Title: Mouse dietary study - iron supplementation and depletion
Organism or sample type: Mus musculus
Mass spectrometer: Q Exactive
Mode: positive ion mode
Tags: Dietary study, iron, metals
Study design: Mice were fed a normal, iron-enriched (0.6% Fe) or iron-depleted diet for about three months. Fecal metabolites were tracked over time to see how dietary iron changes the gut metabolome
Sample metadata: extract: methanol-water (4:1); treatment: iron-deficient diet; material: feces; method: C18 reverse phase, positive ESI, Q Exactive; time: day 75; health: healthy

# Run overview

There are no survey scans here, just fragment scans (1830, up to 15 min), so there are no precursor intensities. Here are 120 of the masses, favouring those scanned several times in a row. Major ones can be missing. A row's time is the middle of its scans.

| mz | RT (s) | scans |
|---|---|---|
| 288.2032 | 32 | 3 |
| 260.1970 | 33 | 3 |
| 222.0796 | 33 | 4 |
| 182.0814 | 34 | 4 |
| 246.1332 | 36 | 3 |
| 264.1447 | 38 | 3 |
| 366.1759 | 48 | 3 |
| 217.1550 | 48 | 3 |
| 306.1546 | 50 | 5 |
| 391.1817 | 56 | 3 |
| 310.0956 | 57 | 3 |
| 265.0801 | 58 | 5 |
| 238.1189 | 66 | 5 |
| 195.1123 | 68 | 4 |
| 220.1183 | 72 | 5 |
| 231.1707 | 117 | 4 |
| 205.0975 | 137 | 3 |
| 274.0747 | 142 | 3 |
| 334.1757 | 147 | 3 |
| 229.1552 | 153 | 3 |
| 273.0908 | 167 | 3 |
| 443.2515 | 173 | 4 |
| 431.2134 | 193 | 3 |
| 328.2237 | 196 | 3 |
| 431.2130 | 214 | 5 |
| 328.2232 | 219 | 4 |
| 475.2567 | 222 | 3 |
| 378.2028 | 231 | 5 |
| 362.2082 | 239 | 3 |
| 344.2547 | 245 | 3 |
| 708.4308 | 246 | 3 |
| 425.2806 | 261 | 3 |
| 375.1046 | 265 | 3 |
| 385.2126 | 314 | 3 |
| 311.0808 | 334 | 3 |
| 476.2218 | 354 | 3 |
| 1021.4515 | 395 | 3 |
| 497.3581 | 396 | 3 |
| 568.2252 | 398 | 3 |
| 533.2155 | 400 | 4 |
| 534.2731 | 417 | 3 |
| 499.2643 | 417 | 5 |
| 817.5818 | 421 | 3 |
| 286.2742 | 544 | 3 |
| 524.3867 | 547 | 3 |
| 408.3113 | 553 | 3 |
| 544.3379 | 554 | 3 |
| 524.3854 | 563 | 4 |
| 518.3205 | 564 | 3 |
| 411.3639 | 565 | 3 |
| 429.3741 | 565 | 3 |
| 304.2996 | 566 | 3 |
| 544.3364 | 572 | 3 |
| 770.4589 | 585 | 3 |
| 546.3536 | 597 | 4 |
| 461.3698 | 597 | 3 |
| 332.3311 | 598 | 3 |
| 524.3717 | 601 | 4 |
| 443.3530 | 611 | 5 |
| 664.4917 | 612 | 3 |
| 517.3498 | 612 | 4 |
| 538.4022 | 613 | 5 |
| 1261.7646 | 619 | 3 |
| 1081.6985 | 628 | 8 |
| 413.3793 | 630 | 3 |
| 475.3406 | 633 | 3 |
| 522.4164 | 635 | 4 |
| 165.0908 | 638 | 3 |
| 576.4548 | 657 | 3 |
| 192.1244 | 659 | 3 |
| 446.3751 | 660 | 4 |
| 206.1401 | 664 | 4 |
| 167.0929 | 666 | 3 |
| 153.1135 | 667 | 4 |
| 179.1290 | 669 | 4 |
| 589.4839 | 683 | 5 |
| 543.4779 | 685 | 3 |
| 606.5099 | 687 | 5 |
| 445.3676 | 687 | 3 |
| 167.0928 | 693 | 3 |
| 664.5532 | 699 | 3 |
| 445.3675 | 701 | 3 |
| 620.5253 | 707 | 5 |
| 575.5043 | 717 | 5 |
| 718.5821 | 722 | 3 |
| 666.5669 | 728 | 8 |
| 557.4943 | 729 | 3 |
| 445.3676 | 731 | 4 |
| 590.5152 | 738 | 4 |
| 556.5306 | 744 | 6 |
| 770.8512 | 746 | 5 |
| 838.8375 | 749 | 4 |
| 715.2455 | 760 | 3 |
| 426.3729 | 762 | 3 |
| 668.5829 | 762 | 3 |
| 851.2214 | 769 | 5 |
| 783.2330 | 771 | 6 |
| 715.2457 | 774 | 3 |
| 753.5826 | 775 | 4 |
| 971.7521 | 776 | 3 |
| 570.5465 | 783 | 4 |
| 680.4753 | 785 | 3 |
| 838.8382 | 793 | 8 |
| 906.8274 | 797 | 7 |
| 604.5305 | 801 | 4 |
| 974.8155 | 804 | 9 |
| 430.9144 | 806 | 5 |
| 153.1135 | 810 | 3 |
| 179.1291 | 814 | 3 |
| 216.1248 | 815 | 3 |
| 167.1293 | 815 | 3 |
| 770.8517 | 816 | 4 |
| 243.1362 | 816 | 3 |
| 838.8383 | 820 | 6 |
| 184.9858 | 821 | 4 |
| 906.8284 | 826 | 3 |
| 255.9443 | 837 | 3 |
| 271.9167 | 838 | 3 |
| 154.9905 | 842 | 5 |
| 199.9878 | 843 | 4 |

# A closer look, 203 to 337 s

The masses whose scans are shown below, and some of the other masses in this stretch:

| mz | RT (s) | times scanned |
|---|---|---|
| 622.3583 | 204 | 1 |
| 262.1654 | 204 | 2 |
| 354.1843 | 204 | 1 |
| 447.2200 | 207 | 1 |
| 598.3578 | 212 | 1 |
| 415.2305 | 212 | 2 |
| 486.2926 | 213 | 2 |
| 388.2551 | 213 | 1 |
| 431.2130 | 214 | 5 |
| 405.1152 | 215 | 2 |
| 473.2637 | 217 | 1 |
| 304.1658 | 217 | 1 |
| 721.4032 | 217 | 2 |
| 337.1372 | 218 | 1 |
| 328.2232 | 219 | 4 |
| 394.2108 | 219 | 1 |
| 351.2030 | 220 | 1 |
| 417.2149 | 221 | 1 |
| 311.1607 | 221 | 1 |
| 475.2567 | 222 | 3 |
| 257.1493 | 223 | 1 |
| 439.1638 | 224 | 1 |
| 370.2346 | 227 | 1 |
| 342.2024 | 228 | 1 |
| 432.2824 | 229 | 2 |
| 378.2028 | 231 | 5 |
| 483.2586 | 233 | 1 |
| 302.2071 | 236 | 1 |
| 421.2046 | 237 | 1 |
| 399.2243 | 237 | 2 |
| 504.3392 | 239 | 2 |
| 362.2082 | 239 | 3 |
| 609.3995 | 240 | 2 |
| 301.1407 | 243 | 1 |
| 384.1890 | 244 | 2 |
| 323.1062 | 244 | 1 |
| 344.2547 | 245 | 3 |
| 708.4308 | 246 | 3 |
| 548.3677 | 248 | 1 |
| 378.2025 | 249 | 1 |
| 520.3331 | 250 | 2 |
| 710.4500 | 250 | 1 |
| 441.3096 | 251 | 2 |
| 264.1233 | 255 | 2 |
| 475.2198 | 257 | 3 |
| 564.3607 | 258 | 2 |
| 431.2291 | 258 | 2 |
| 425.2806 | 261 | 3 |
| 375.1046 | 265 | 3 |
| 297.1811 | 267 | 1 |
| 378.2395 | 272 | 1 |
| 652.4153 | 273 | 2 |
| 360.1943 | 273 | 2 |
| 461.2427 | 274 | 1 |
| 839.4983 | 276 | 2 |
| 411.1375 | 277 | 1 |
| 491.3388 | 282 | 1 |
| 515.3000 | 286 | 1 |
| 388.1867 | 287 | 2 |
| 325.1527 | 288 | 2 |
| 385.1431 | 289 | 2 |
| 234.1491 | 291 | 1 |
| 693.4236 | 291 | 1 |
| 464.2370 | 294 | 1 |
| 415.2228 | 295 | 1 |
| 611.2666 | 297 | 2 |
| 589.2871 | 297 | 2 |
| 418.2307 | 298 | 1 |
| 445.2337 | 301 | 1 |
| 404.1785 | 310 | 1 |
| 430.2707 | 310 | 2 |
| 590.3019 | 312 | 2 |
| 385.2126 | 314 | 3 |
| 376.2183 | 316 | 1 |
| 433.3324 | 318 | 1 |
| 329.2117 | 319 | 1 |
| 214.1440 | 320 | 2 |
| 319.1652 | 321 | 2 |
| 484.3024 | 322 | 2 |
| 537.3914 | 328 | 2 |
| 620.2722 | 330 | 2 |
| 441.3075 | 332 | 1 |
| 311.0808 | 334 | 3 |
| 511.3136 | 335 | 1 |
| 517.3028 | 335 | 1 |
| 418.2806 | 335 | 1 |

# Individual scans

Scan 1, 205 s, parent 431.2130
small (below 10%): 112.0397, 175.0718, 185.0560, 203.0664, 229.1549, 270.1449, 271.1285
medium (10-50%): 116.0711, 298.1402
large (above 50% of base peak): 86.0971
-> Ion C18H31N4O8+, likely [M+H]+ of C18H30N4O8; structure open.
Possible structures for C18H30N4O8 [M+H]+ (probability): 0.05 CC(C)CC(NC(=O)C(CO)NC(=O)C(N)CC(=O)O)C(=O)N1CCCC1C(=O)O (in silico); 0.05 CCC(C)C(NC(=O)C(CO)NC(=O)C(N)CC(=O)O)C(=O)N1CCCC1C(=O)O (in silico); 0.04 CC(C)CC(NC(=O)C(CC(=O)O)NC(=O)C(N)CO)C(=O)N1CCCC1C(=O)O (in silico); 0.86 something else
Peak assignments: 298.1402 C13H20N3O5+ (C5H11NO3 lost); 271.1285 C12H19N2O5+ (C6H12N2O3 lost); 270.1449 C12H20N3O4+ (C6H11NO4 lost); 229.1549 C11H21N2O3+; 203.0664 C7H11N2O5+; 185.0560 C7H9N2O4+; 175.0718 C6H11N2O4+; 116.0711 C5H10NO2+; 86.0971 C5H12N+

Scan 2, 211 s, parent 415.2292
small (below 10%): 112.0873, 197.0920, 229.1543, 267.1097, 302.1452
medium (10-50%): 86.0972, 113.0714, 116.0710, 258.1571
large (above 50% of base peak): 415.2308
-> Formula candidates: C17H31N6O6+, score 0.25. Low-mass fragments fit 116.0710 C5H10NO2+, 113.0714 C5H9N2O+, 112.0873 C5H10N3+, 86.0972 C5H12N+. Possible markers: 86.0972 (leucine or isoleucine immonium).

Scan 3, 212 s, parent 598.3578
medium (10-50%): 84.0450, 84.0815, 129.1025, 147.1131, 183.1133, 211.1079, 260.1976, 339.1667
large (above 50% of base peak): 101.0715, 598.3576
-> Ion C27H48N7O8+, likely [M+H]+ of C27H47N7O8; structure open. Likely class: Polypeptides.
Possible structures for C27H47N7O8 [M+H]+ (probability): 0.08 CC(C)CC(NC(=O)C(CCC(N)=O)NC(=O)C(NC(=O)C1CCC(=O)N1)C(C)C)C(=O)NC(CCCCN)C(=O)O (in silico); 0.05 CCC(C)C(NC(=O)C(CCC(N)=O)NC(=O)C(NC(=O)C1CCC(=O)N1)C(C)C)C(=O)NC(CCCCN)C(=O)O (in silico); 0.87 something else
Peak assignments: 598.3576 C27H48N7O8+ precursor; 339.1667 C15H23N4O5+; 260.1976 C12H26N3O3+; 211.1079 C10H15N2O3+; 183.1133 C9H15N2O2+; 147.1131 C6H15N2O2+; 129.1025 C6H13N2O+; 101.0715 C4H9N2O+; 84.0815 C5H10N+; 84.0450 C4H6NO+

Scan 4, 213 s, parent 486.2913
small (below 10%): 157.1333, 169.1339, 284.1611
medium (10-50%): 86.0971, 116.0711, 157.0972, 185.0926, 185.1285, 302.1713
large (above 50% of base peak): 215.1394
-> Ion C22H40N5O7+, likely [M+H]+ of C22H39N5O7; structure open.
Possible structures for C22H39N5O7 [M+H]+ (probability): 0.09 CC(C)CC(N)C(=O)NC(C)C(=O)NC(CO)C(=O)N1CCCC1C(=O)NC(C(=O)O)C(C)C (in silico); 0.03 CC(C)CC(NC(=O)C(C)N)C(=O)NC(CO)C(=O)N1CCCC1C(=O)NC(C(=O)O)C(C)C (in silico); 0.88 something else
Peak assignments: 302.1713 C13H24N3O5+ (C9H16N2O2 lost); 284.1611 C13H22N3O4+; 215.1394 C10H19N2O3+; 185.1285 C9H17N2O2+; 185.0926 C8H13N2O3+; 169.1339 C9H17N2O+; 157.1333 C8H17N2O+; 157.0972 C7H13N2O2+; 116.0711 C5H10NO2+; 86.0971 C5H12N+

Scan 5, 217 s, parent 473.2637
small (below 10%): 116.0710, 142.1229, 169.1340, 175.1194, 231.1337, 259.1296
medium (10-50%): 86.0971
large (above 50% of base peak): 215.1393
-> Formula candidates: C26H37N2O6+, score 0.08. Low-mass fragments fit 142.1229 C8H16NO+, 86.0971 C5H12N+. Possible markers: 86.0971 (leucine or isoleucine immonium).

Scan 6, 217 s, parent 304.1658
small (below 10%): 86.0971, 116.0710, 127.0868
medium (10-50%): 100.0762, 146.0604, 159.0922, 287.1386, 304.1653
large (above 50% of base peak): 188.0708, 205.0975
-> Tentatively Val-trp, CC(C)C(N)C(=O)NC(Cc1c[nH]c2ccccc12)C(=O)O or a related isomer (C16H21N3O3, [M+H]+).
Peak assignments: 304.1653 C16H22N3O3+ precursor; 287.1386 C16H19N2O3+ (NH3 lost); 205.0975 C11H13N2O2+ (C5H9NO lost); 188.0708 C11H10NO2+ (C5H12N2O lost); 159.0922 C10H11N2+ (C6H11NO3 lost); 146.0604 C9H8NO+ (C7H14N2O2 lost); 100.0762 C5H10NO+; 86.0971 C5H12N+

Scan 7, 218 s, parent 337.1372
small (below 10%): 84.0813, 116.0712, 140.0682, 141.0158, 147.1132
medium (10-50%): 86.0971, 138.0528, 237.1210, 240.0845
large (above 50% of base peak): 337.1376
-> Ion C14H22N2NaO6+, likely [M+Na]+ of C14H22N2O6; structure open. Likely class: Carboxylic acids and derivatives.
Possible structures for C14H22N2O6 [M+Na]+ (probability): 0.19 CC(C)C(NC(=O)CCC(=O)O)C(=O)N1CCCC1C(=O)O (in silico); 0.81 something else
Peak assignments: 337.1376 C14H22N2NaO6+ precursor; 240.0845 C9H15NNaO5+ (C5H7NO lost); 237.1210 C10H18N2NaO3+ (C4H4O3 lost); 147.1132 C6H15N2O2+ (C8H7NaO4 lost); 141.0158 C4H6NaO4+ (C10H16N2O2 lost); 140.0682 C5H11NNaO2+ (C9H11NO4 lost); 138.0528 C5H9NNaO2+ (C9H13NO4 lost); 116.0712 C5H10NO2+; 86.0971 C5H12N+; 84.0813 C5H10N+

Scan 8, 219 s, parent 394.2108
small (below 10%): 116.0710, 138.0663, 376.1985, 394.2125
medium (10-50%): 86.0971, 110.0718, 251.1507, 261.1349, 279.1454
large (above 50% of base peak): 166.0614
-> Ion C18H28N5O5+, likely [M+H]+ of C18H27N5O5; structure open.
Possible structures for C18H27N5O5 [M+H]+ (probability): 0.07 CC(C)CC(NC(=O)C(Cc1cnc[nH]1)NC=O)C(=O)N1CCCC1C(=O)O (in silico); 0.03 CCC(C)C(NC=O)C(=O)NC(Cc1cnc[nH]1)C(=O)N1CCCC1C(=O)O (in silico); 0.90 something else
Peak assignments: 394.2125 C18H28N5O5+ precursor; 376.1985 C18H26N5O4+ (H2O lost); 279.1454 C13H19N4O3+ (C5H9NO2 lost); 261.1349 C13H17N4O2+ (C5H11NO3 lost); 251.1507 C12H19N4O2+ (C6H9NO3 lost); 166.0614 C7H8N3O2+; 138.0663 C6H8N3O+; 116.0710 C5H10NO2+; 110.0718 C5H8N3+; 86.0971 C5H12N+

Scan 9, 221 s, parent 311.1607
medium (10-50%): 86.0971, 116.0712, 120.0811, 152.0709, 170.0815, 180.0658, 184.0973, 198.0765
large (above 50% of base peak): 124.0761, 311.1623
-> Composition C15H23N2O5+; not identified further.
Peak assignments: 311.1623 C15H23N2O5+ precursor; 198.0765 C9H12NO4+ (C6H11NO lost); 184.0973 C9H14NO3+ (C6H9NO2 lost); 180.0658 C9H10NO3+ (C6H13NO2 lost); 170.0815 C8H12NO3+ (C7H11NO2 lost); 152.0709 C8H10NO2+ (C7H13NO3 lost); 124.0761 C7H10NO+ (C8H13NO4 lost); 120.0811 C8H10N+ (C7H13NO5 lost); 116.0712 C5H10NO2+ (C10H13NO3 lost); 86.0971 C5H12N+

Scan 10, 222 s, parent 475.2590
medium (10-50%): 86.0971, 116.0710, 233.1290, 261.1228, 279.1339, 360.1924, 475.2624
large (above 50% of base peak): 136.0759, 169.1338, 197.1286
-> Formula candidates: C29H35N2O4+, score 0.37; C21H39N4O6S+, score 0.16. Low-mass fragments fit 169.1338 C9H17N2O+, 136.0759 C8H10NO+, 116.0710 C5H10NO2+, 86.0971 C5H12N+. Possible markers: 136.0759 (tyrosine immonium), 86.0971 (leucine or isoleucine immonium).

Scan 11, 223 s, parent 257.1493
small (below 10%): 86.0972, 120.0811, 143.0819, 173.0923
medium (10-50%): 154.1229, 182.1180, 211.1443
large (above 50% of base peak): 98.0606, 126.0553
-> Ion C12H21N2O4+, likely [M+H]+ of C12H20N2O4; structure open.
Possible structures for C12H20N2O4 [M+H]+ (probability): 0.16 CCC(C)C(NC(=O)CN1CCCC1=O)C(=O)O; 0.12 CCC(C)C(NC(=O)C1CCCN1C=O)C(=O)O (in silico); 0.72 something else
Peak assignments: 211.1443 C11H19N2O2+ (CH2O2 lost); 182.1180 C10H16NO2+ (C2H5NO2 lost); 154.1229 C9H16NO+ (C3H5NO3 lost); 126.0553 C6H8NO2+ (C6H13NO2 lost); 98.0606 C5H8NO+ (C7H13NO3 lost); 86.0972 C5H12N+ (C7H9NO4 lost)

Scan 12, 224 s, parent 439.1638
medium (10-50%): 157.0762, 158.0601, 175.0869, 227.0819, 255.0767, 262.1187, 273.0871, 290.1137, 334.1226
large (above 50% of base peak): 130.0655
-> Ion C19H27N4O6S+, likely [M+H]+ of C19H26N4O6S; structure open.
Possible structures for C19H26N4O6S [M+H]+ (probability): 0.12 CSCCC(NC(=O)C(CC1(O)C=Nc2ccccc21)NC(=O)C(N)CO)C(=O)O (in silico); 0.88 something else
Peak assignments: 334.1226 C16H20N3O3S+ (C3H7NO3 lost); 290.1137 C14H16N3O4+ (C5H11NO2S lost); 262.1187 C13H16N3O3+ (C6H11NO3S lost); 175.0869 C10H11N2O+; 158.0601 C10H8NO+; 157.0762 C10H9N2+; 130.0655 C9H8N+

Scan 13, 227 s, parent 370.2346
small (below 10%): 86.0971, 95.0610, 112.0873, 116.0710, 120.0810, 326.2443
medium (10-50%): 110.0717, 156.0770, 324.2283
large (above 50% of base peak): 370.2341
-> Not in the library, but it fragments like a known compound (CCCCCCCCCCCC(=O)NC(Cc1c[nH]cn1)C(=O)O) offset by +31.9898 = +O2. Ion C18H32N3O5+, neutral C18H31N3O5. The scaffold is a hypothesis.
Peak assignments: 370.2341 C18H32N3O5+ precursor; 324.2283 C17H30N3O3+ (CH2O2 lost); 156.0770 C6H10N3O2+; 112.0873 C5H10N3+; 110.0717 C5H8N3+; 95.0610 C5H7N2+

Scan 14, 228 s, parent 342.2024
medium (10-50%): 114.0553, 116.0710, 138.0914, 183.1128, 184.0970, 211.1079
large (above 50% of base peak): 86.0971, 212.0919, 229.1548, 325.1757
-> Ion C16H28N3O5+, likely [M+H]+ of C16H27N3O5; structure open.
Peak assignments: 325.1757 C16H25N2O5+ (NH3 lost); 229.1548 C11H21N2O3+ (C5H7NO2 lost); 212.0919 C10H14NO4+ (C6H14N2O lost); 211.1079 C10H15N2O3+ (C6H13NO2 lost); 184.0970 C9H14NO3+ (C7H14N2O2 lost); 183.1128 C9H15N2O2+ (C7H13NO3 lost); 138.0914 C8H12NO+; 116.0710 C5H10NO2+; 114.0553 C5H8NO2+; 86.0971 C5H12N+

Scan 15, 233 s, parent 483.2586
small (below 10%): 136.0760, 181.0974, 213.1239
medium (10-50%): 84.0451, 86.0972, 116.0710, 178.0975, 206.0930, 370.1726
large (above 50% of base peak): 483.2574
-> Low-mass fragments fit 136.0760 C8H10NO+, 116.0710 C5H10NO2+, 86.0972 C5H12N+, 84.0451 C4H6NO+. Possible markers: 136.0760 (tyrosine immonium), 86.0972 (leucine or isoleucine immonium), 84.0451 (glutamate or glutamine fragment).

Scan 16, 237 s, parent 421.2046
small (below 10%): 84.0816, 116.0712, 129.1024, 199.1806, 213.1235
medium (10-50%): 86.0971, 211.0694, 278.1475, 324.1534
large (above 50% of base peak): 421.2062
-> Ion C18H30N4NaO6+, likely [M+Na]+ of C18H30N4O6; structure open. This ion alone may not settle the call.
Peak assignments: 421.2062 C18H30N4NaO6+ precursor; 324.1534 C13H23N3NaO5+ (C5H7NO lost); 278.1475 C12H21N3NaO3+ (C6H9NO3 lost); 213.1235 C10H17N2O3+; 211.0694 C7H12N2NaO4+; 199.1806 C11H23N2O+; 129.1024 C6H13N2O+; 116.0712 C5H10NO2+; 86.0971 C5H12N+; 84.0816 C5H10N+

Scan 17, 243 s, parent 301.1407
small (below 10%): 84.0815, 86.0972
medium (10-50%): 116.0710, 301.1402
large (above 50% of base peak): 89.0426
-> Formula candidates: C14H25N2OS2+, score 0.18. Low-mass fragments fit 116.0710 C5H10NO2+, 86.0972 C5H12N+.

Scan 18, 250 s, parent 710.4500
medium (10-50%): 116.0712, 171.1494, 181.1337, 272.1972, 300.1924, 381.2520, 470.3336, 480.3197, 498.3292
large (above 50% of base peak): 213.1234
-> Low-mass fragments fit 171.1494 C9H19N2O+, 116.0712 C5H10NO2+.

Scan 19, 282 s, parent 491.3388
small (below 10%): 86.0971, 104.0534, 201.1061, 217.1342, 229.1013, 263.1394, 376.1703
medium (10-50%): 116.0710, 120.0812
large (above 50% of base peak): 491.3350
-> Low-mass fragments fit 120.0812 C8H10N+, 116.0710 C5H10NO2+, 86.0971 C5H12N+. Possible markers: 120.0812 (phenylalanine immonium), 86.0971 (leucine or isoleucine immonium).

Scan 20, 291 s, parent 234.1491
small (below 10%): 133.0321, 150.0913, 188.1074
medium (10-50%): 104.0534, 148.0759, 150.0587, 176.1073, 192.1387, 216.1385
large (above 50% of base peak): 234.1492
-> Composition C14H20NO2+; not identified further.
Peak assignments: 234.1492 C14H20NO2+ precursor; 216.1385 C14H18NO+ (H2O lost); 192.1387 C12H18NO+ (C2H2O lost); 188.1074 C12H14NO+ (C2H6O lost); 176.1073 C11H14NO+ (C3H6O lost); 150.0913 C9H12NO+ (C5H8O lost); 148.0759 C9H10NO+ (C5H10O lost)

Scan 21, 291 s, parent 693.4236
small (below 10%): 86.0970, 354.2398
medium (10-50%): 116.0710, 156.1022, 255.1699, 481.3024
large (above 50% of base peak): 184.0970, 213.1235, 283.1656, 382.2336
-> Low-mass fragments fit 156.1022 C8H14NO2+, 116.0710 C5H10NO2+, 86.0970 C5H12N+.

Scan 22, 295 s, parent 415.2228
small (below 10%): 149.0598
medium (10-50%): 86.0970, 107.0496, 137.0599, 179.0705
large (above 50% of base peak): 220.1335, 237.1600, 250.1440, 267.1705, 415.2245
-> Ion C23H31N2O5+, likely [M+H]+ of C23H30N2O5; structure open.
Possible structures for C23H30N2O5 [M+H]+ (probability): 0.20 COc1cc(CCC(=O)NCCCCNC(=O)CCc2ccc(O)cc2)ccc1O (in silico); 0.80 something else
Peak assignments: 415.2245 C23H31N2O5+ precursor; 267.1705 C14H23N2O3+ (C9H8O2 lost); 250.1440 C14H20NO3+ (C9H11NO2 lost); 237.1600 C13H21N2O2+ (C10H10O3 lost); 220.1335 C13H18NO2+ (C10H13NO3 lost); 179.0705 C10H11O3+; 149.0598 C9H9O2+; 137.0599 C8H9O2+; 107.0496 C7H7O+; 86.0970 C5H12N+

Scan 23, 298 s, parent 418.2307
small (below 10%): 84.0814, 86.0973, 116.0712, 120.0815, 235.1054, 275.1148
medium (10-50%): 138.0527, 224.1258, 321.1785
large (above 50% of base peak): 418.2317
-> Ion C20H33N3NaO5+, likely [M+Na]+ of C20H33N3O5; structure open.
Possible structures for C20H33N3O5 [M+Na]+ (probability): 0.14 CCCC(=O)NC(C(=O)N1CCCC1C(=O)N1CCCC1C(=O)O)C(C)CC (in silico); 0.04 CCC(C)C(=O)NC(C(=O)N1CCCC1C(=O)N1CCCC1C(=O)O)C(C)C (in silico); 0.03 CCC(C)C(NC(=O)C(C)C)C(=O)N1CCCC1C(=O)N1CCCC1C(=O)O (in silico); 0.79 something else
Peak assignments: 418.2317 C20H33N3NaO5+ precursor; 321.1785 C15H26N2NaO4+ (C5H7NO lost); 235.1054 C10H16N2NaO3+ (C10H17NO2 lost); 224.1258 C10H19NNaO3+ (C10H14N2O2 lost); 138.0527 C5H9NNaO2+; 116.0712 C5H10NO2+; 86.0973 C5H12N+

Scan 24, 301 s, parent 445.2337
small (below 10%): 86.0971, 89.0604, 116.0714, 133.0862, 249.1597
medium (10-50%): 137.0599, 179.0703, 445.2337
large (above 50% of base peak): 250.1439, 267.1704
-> Ion C24H33N2O6+, likely [M+H]+ of C24H32N2O6; structure open.
Possible structures for C24H32N2O6 [M+H]+ (probability): 0.50 JBIR-94, COc1cc(CCC(=O)NCCCCNC(=O)CCc2ccc(O)c(OC)c2)ccc1O; 0.05 COc1ccc(CCC(=O)NCCCCNC(=O)CCc2ccc(OC)c(O)c2)cc1O (in silico); 0.45 something else
Peak assignments: 445.2337 C24H33N2O6+ precursor; 267.1704 C14H23N2O3+ (C10H10O3 lost); 250.1439 C14H20NO3+ (C10H13NO3 lost); 249.1597 C14H21N2O2+ (C10H12O4 lost); 179.0703 C10H11O3+; 137.0599 C8H9O2+; 86.0971 C5H12N+

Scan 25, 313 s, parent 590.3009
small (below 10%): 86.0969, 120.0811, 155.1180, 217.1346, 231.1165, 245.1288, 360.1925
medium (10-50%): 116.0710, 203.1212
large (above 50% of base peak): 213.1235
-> Ion C29H44N5O6S+, likely [M+H]+ of C29H43N5O6S; structure open.
Possible structures for C29H43N5O6S [M+H]+ (probability): 0.20 CSCCC(NC(=O)C(N)C(C)C)C(=O)NC(Cc1ccccc1)C(=O)N1CCCC1C(=O)N1CCCC1C(=O)O (in silico); 0.80 something else
Peak assignments: 245.1288 C14H17N2O2+; 213.1235 C10H17N2O3+; 203.1212 C9H19N2OS+; 155.1180 C8H15N2O+; 120.0811 C8H10N+; 116.0710 C5H10NO2+

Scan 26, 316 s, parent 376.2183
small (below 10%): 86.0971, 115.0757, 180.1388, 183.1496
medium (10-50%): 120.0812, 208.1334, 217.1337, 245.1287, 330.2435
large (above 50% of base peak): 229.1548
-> Low-mass fragments fit 120.0812 C8H10N+, 86.0971 C5H12N+. Possible markers: 120.0812 (phenylalanine immonium).

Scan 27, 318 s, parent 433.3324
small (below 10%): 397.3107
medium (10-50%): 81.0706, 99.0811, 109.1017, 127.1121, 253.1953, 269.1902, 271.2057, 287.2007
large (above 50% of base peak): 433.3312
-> Mass differences fit 2 H2O to 397.3107. Low-mass fragments fit 127.1121 C8H15O+, 109.1017 C8H13+, 99.0811 C6H11O+, 81.0706 C6H9+.

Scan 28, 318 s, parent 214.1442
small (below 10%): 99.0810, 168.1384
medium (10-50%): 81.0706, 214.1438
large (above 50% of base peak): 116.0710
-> Composition C11H20NO3+; not identified further.
Peak assignments: 214.1438 C11H20NO3+ precursor; 168.1384 C10H18NO+ (CH2O2 lost); 116.0710 C5H10NO2+ (C6H10O lost); 99.0810 C6H11O+ (C5H9NO2 lost); 81.0706 C6H9+ (C5H11NO3 lost)

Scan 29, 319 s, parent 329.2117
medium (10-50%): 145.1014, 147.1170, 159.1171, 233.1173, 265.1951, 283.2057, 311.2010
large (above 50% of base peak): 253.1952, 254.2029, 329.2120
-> Composition C21H29O3+; not identified further.
Peak assignments: 329.2120 C21H29O3+ precursor; 311.2010 C21H27O2+ (H2O lost); 283.2057 C20H27O+ (CH2O2 lost); 265.1951 C20H25+ (CH2O2 + H2O lost); 254.2029 C19H26+•; 253.1952 C19H25+ (C2H4O3 lost); 233.1173 C14H17O3+ (C7H12 lost); 159.1171 C12H15+ (C9H14O3 lost); 147.1170 C11H15+ (C10H14O3 lost); 145.1014 C11H13+ (C10H16O3 lost)

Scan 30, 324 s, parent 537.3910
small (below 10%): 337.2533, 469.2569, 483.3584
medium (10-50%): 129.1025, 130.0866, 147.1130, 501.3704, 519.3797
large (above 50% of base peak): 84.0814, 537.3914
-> Ion C30H53N2O6+, likely [M+H]+ of C30H52N2O6; structure open.
Possible structures for C30H52N2O6 [M+H]+ (probability): 0.07 Lys-bMCA, CC(CCC(=O)NC(CCCCN)C(=O)O)C1CCC2C3C(O)C(O)C4CC(O)CCC4(C)C3CCC12C (in silico); 0.05 Lys-CA, CC(CCC(=O)NC(CCCCN)C(=O)O)C1CCC2C3C(O)CC4CC(O)CCC4(C)C3CC(O)C12C; 0.88 something else
Peak assignments: 537.3914 C30H53N2O6+ precursor; 519.3797 C30H51N2O5+ (H2O lost); 501.3704 C30H49N2O4+ (2 H2O lost); 483.3584 C30H47N2O3+ (3 H2O lost); 147.1130 C6H15N2O2+; 130.0866 C6H12NO2+; 129.1025 C6H13N2O+; 84.0814 C5H10N+

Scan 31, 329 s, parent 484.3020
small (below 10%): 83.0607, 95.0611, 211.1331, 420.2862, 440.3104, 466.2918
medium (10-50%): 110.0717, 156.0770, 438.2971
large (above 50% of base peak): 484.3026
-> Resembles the [M+H]+ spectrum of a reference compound (CCCCCCCCCCCC(=O)NC(Cc1c[nH]cn1)C(=O)O, m/z 338.2438); the precursor differs by +C6H10O4. So [M+H]+ of C24H41N3O7. The link is tentative.
Peak assignments: 484.3026 C24H42N3O7+ precursor; 466.2918 C24H40N3O6+ (H2O lost); 438.2971 C23H40N3O5+ (CH2O2 lost); 156.0770 C6H10N3O2+; 110.0717 C5H8N3+; 95.0611 C5H7N2+; 83.0607 C4H7N2+

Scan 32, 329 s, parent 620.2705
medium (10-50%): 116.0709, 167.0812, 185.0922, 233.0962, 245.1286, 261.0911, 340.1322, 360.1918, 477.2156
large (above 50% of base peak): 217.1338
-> Low-mass fragments fit 116.0709 C5H10NO2+.

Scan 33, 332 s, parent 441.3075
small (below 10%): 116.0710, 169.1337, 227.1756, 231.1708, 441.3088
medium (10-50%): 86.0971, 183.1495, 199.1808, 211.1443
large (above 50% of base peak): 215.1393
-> Ion C22H41N4O5+, likely [M+H]+ of C22H40N4O5; structure open. Likely class: Polypeptides.
Possible structures for C22H40N4O5 [M+H]+ (probability): 0.05 CC(C)CC(N)C(=O)NC(CC(C)C)C(=O)N1CCCC1C(=O)NC(C(=O)O)C(C)C (in silico); 0.03 CCC(C)C(NC(=O)C(N)CC(C)C)C(=O)N1CCCC1C(=O)NC(C(=O)O)C(C)C (in silico); 0.03 CCC(C)C(N)C(=O)NC(CC(C)C)C(=O)N1CCCC1C(=O)NC(C(=O)O)C(C)C (in silico); 0.89 something else
Peak assignments: 441.3088 C22H41N4O5+ precursor; 231.1708 C11H23N2O3+; 227.1756 C12H23N2O2+; 215.1393 C10H19N2O3+; 211.1443 C11H19N2O2+; 199.1808 C11H23N2O+; 183.1495 C10H19N2O+; 169.1337 C9H17N2O+; 116.0710 C5H10NO2+; 86.0971 C5H12N+

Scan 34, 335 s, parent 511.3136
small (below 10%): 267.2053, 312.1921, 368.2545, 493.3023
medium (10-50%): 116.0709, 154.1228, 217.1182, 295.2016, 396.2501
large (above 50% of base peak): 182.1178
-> Ion C25H43N4O7+, likely [M+H]+ of C25H42N4O7; structure open.
Peak assignments: 396.2501 C20H34N3O5+ (C5H9NO2 lost); 295.2016 C16H27N2O3+; 217.1182 C9H17N2O4+; 182.1178 C10H16NO2+; 154.1228 C9H16NO+; 116.0709 C5H10NO2+

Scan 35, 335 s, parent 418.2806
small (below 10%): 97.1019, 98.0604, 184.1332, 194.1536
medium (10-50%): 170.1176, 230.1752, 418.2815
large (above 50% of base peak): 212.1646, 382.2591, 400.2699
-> Ion C21H40NO7+, likely [M+H]+ of C21H39NO7; structure open.
Peak assignments: 418.2815 C21H40NO7+ precursor; 400.2699 C21H38NO6+ (H2O lost); 382.2591 C21H36NO5+ (2 H2O lost); 230.1752 C12H24NO3+ (C9H16O4 lost); 212.1646 C12H22NO2+; 194.1536 C12H20NO+; 184.1332 C10H18NO2+; 170.1176 C9H16NO2+; 98.0604 C5H8NO+; 97.1019 C7H13+

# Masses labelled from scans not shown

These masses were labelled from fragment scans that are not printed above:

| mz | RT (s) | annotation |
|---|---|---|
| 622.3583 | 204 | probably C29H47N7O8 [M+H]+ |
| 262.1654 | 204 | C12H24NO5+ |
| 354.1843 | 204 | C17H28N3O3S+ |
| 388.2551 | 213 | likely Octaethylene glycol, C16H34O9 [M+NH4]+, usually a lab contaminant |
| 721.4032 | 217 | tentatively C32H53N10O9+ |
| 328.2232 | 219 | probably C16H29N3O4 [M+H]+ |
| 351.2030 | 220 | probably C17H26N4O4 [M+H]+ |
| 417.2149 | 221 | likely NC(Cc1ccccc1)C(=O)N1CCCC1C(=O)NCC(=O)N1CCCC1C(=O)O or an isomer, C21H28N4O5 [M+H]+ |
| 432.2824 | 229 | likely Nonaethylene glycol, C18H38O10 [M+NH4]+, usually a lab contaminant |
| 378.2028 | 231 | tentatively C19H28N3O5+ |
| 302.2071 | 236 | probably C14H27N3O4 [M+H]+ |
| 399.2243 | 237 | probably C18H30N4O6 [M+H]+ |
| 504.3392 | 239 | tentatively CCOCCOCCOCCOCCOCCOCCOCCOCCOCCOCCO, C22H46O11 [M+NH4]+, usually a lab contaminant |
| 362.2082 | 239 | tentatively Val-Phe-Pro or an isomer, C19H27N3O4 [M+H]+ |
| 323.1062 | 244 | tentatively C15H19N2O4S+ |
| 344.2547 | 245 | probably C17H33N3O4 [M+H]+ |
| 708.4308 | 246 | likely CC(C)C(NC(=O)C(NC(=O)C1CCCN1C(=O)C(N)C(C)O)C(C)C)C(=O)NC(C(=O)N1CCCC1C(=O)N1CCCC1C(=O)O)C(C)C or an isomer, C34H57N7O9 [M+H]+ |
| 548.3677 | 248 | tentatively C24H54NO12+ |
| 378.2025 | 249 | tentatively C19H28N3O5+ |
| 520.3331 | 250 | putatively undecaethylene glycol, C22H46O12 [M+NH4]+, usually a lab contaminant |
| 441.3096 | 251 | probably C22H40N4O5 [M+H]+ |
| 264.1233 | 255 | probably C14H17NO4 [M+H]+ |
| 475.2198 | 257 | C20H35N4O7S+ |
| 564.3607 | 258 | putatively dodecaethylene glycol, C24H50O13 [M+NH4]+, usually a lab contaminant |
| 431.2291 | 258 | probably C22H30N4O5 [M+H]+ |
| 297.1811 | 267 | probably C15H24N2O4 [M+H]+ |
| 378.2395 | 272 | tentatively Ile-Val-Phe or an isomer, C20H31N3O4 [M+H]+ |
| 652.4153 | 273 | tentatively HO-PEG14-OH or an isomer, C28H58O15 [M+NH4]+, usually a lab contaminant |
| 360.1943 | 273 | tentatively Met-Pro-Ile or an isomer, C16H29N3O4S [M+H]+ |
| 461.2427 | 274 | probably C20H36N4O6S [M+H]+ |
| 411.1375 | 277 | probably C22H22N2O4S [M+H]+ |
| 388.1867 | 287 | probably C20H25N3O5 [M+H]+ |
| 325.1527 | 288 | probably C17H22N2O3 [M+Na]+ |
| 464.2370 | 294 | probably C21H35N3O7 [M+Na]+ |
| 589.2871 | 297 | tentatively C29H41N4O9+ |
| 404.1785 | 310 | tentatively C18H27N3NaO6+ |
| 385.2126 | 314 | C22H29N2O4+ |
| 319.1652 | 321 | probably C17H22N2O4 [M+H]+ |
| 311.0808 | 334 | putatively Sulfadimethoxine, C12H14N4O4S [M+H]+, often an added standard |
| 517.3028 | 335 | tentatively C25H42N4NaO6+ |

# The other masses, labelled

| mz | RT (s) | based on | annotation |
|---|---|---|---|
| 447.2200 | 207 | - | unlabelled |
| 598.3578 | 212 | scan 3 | probably C27H47N7O8 [M+H]+ |
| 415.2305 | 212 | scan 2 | unlabelled |
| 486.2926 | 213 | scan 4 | probably C22H39N5O7 [M+H]+ |
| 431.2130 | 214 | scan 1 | probably C18H30N4O8 [M+H]+ |
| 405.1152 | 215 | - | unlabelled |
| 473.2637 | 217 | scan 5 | unlabelled |
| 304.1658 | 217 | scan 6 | tentatively Val-trp or an isomer, C16H21N3O3 [M+H]+ |
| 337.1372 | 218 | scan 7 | probably C14H22N2O6 [M+Na]+ |
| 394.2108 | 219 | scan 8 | probably C18H27N5O5 [M+H]+ |
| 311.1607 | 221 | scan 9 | C15H23N2O5+ |
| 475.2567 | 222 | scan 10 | unlabelled |
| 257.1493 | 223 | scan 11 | probably C12H20N2O4 [M+H]+ |
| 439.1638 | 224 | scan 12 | probably C19H26N4O6S [M+H]+ |
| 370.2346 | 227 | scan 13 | C18H32N3O5+ |
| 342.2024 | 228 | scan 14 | probably C16H27N3O5 [M+H]+ |
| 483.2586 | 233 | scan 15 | unlabelled |
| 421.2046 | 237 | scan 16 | probably C18H30N4O6 [M+Na]+ |
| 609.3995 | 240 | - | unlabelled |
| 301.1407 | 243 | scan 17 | unlabelled |
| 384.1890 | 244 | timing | probably [M+Na]+ of the molecule that gives 362.2082 (tentatively Val-Phe-Pro or an isomer) |
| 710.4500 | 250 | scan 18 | unlabelled |
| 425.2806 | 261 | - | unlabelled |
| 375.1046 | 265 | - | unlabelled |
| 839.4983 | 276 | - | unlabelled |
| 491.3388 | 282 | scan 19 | unlabelled |
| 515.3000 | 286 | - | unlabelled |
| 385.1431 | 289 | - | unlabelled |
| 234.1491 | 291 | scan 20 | C14H20NO2+ |
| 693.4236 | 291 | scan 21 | unlabelled |
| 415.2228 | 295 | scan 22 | probably C23H30N2O5 [M+H]+ |
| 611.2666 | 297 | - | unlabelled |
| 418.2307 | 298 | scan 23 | probably C20H33N3O5 [M+Na]+ |
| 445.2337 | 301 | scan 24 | probably C24H32N2O6 [M+H]+ |
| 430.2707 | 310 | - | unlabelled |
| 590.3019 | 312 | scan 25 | probably C29H43N5O6S [M+H]+ |
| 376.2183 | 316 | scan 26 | unlabelled |
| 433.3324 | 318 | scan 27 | unlabelled |
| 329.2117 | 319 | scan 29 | C21H29O3+ |
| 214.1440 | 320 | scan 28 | C11H20NO3+ |
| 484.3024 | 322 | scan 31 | probably C24H41N3O7 [M+H]+ |
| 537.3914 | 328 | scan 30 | probably C30H52N2O6 [M+H]+ |
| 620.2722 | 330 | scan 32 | unlabelled |
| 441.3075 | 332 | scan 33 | probably C22H40N4O5 [M+H]+ |
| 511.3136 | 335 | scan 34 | probably C25H42N4O7 [M+H]+ |
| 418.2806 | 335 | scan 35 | probably C21H39NO7 [M+H]+ |

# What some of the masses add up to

- At 239 s, 2 masses probably come from one molecule, tentatively Val-Phe-Pro or an isomer (C19H27N3O4): 362.2082 [M+H]+ and 384.1890 [M+Na]+.